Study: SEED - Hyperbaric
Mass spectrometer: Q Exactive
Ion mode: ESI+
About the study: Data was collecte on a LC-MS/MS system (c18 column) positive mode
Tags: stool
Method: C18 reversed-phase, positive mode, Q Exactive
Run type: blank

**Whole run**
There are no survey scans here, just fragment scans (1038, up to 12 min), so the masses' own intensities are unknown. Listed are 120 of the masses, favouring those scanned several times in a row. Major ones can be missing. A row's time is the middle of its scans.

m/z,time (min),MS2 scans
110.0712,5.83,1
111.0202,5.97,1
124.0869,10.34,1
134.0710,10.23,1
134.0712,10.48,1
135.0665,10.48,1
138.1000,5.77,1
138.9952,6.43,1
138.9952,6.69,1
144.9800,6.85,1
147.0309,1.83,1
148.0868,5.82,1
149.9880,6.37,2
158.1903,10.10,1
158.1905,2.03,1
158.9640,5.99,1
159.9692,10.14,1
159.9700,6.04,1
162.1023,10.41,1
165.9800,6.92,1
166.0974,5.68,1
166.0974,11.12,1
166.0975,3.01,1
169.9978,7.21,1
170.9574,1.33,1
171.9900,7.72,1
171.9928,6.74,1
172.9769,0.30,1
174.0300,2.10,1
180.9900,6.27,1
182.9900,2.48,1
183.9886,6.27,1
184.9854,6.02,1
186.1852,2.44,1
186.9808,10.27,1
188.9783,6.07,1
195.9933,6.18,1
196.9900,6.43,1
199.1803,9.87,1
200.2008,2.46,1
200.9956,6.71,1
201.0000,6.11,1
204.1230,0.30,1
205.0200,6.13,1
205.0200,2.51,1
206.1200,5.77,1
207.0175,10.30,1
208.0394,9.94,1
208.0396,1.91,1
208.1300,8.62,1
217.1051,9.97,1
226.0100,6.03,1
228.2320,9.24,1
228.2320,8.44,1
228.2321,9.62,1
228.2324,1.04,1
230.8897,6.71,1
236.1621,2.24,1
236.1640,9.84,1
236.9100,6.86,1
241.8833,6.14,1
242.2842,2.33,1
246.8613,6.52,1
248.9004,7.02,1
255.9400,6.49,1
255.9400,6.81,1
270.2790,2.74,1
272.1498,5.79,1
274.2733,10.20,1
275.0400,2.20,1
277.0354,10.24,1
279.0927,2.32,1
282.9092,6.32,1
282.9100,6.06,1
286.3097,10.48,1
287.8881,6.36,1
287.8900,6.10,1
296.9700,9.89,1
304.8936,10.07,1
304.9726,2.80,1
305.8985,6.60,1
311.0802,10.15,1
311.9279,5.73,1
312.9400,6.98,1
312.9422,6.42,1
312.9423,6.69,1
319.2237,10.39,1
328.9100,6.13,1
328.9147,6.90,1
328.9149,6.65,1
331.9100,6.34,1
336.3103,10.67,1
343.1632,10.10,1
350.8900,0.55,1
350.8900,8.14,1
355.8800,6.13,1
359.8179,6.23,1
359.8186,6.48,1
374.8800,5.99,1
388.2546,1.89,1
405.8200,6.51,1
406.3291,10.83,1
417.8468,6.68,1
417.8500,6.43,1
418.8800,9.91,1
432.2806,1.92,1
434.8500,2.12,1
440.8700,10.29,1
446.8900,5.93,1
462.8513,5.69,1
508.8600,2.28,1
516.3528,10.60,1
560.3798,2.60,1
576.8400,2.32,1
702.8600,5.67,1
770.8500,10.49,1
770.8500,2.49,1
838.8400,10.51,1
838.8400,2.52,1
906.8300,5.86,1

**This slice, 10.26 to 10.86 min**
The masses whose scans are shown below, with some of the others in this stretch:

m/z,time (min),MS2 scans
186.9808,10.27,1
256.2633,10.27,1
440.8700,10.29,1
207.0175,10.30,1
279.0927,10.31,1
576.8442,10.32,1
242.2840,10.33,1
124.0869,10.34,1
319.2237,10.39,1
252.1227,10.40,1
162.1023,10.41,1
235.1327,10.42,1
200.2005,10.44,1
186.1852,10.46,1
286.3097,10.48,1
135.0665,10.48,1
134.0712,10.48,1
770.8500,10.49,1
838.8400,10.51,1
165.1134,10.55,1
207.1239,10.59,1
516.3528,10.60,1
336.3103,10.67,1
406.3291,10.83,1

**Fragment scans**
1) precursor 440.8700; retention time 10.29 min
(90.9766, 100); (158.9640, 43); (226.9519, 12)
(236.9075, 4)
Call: Reads as inorganic or metal-containing ion.

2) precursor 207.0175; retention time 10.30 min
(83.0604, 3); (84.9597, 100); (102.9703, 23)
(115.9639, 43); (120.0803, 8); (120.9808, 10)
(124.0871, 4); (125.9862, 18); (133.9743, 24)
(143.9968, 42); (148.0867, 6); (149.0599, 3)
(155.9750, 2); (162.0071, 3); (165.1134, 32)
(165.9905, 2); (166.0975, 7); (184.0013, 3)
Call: Reads as inorganic or metal-containing ion. A better scan would help confirm this.

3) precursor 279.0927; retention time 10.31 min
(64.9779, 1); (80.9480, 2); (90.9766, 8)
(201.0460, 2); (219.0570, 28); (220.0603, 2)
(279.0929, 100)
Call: The ion is C18H16OP+.

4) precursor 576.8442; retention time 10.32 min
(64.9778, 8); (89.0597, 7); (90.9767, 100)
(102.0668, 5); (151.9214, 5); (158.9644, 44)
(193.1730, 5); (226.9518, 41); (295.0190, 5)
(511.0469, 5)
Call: Reads as inorganic or metal-containing ion.

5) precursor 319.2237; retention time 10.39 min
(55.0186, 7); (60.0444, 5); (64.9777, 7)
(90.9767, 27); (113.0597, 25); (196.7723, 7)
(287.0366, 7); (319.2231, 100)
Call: Formula: undetermined. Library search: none.

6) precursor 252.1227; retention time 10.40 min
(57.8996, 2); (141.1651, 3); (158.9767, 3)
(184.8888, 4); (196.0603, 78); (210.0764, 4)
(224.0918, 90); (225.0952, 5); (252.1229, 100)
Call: [M+H]+ of C13H17NO4, probably CCOC(=O)c1cc(C(=O)OCC)c(C)nc1C.
Assigned peaks: 252.1229: C13H18NO4+ precursor | 224.0918: C11H14NO4+ (loss of C2H4) | 210.0764: C10H12NO4+ (loss of C3H6) | 196.0603: C9H10NO4+ (loss of C4H8)
Candidates for C13H17NO4 [M+H]+, with the chance of each: CCOC(=O)c1cc(C(=O)OCC)c(C)nc1C 0.73 | other 0.27

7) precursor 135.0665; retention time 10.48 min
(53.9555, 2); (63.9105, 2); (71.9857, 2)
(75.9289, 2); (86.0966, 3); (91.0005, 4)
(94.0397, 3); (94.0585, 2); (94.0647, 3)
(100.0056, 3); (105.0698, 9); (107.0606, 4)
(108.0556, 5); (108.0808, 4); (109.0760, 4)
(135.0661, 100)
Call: Tentative composition C6H7N4+.

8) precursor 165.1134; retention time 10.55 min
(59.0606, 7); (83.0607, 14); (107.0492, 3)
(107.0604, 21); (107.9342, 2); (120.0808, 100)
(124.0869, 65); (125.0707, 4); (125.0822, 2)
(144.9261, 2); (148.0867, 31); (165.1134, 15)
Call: The ion is C8H13N4+.
Assigned peaks: 165.1134: C8H13N4+ precursor | 148.0867: C8H10N3+ (loss of NH3) | 124.0869: C6H10N3+ (loss of C2H3N) | 107.0604: C6H7N2+ (loss of C2H6N2) | 83.0607: C4H7N2+ (loss of C4H6N2) | 59.0606: C2H7N2+ (loss of C6H6N2)

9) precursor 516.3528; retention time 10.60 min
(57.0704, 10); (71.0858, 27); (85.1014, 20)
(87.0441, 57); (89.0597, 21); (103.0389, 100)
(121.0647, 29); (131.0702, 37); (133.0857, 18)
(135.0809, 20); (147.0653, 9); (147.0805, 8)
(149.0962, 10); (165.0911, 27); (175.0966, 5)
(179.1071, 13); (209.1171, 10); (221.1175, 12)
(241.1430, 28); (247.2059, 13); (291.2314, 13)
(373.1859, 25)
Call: Tentatively CCCCCCCCCc1ccc(OCCOCCOCCOCCOCCOCC(=O)O)cc1 or a related isomer (C27H46O8, [M+NH4]+).
Assigned peaks: 373.1859: C18H29O8+ (loss of C9H21N) | 291.2314: C19H31O2+ | 247.2059: C17H27O+ | 241.1430: C13H21O4+ | 221.1175: C13H17O3+ | 209.1171: C12H17O3+ | 179.1071: C11H15O2+ | 175.0966: C8H15O4+ | 165.0911: C10H13O2+ | 149.0962: C10H13O+ | 147.0805: C10H11O+ | 147.0653: C6H11O4+ | 135.0809: C9H11O+ | 131.0702: C6H11O3+ | 121.0647: C8H9O+ | 103.0389: C4H7O3+ | 87.0441: C4H7O2+ | 85.1014: C6H13+ | 71.0858: C5H11+ | 57.0704: C4H9+
Candidates for C27H46O8 [M+NH4]+, with the chance of each: CCCCCCCCCc1ccc(OCCOCCOCCOCCOCCOCC(=O)O)cc1 0.28 | CCC(C)CCC(CC)c1ccc(OCCOCCOCCOCCOCCOCC(=O)O)cc1 0.08 | other 0.64

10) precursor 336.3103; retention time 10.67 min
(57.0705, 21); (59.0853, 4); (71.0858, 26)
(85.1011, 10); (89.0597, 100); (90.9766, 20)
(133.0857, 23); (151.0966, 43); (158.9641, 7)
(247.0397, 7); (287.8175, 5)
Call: Tentatively Triethylene Glycol Monododecyl Ether, CCCCCCCCCCCCOCCOCCOCCO or a related isomer (C18H38O4, [M+NH4]+). Class: Organooxygen compounds.
Assigned peaks: 151.0966: C6H15O4+ (loss of C12H27N) | 85.1011: C6H13+ | 71.0858: C5H11+ | 59.0853: C4H11+ | 57.0705: C4H9+

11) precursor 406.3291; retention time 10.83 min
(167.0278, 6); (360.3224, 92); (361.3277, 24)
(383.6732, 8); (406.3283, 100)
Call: Tentative composition C23H45NNaO3+.
Assigned peaks: 406.3283: C23H45NNaO3+ precursor | 360.3224: C22H43NNaO+ (loss of CH2O2)
Candidates for C23H45NO3 [M+Na]+, with the chance of each: 11-(dodecanoylamino)undecanoic acid, CCCCCCCCCCCC(=O)NCCCCCCCCCCC(=O)O 0.10 | Serinolamide A, CCCCCCCCCCCCCC=CCCC(=O)N(C)C(CO)COC 0.04 | other 0.86

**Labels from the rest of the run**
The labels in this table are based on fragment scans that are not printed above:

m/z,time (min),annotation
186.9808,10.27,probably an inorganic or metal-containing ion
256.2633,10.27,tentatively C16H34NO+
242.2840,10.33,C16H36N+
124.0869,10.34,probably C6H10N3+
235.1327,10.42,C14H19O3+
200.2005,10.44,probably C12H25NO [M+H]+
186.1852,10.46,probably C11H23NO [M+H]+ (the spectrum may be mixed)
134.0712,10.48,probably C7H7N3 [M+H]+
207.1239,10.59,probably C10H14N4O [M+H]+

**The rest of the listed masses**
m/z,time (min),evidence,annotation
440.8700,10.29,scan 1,probably an inorganic or metal-containing ion
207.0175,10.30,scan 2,probably an inorganic or metal-containing ion
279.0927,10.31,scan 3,probably C18H16OP+
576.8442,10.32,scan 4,probably an inorganic or metal-containing ion
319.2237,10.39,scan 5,not assigned
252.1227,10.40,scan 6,"likely CCOC(=O)c1cc(C(=O)OCC)c(C)nc1C, C13H17NO4 [M+H]+"
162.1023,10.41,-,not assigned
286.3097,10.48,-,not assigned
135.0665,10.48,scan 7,tentatively C6H7N4+
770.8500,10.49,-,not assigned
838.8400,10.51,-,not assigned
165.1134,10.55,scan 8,C8H13N4+
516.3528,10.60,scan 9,"tentatively CCCCCCCCCc1ccc(OCCOCCOCCOCCOCCOCC(=O)O)cc1 or an isomer, C27H46O8 [M+NH4]+, usually a lab contaminant"
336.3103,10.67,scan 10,"tentatively Triethylene Glycol Monododecyl Ether or an isomer, C18H38O4 [M+NH4]+, usually a lab contaminant"
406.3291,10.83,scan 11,tentatively C23H45NNaO3+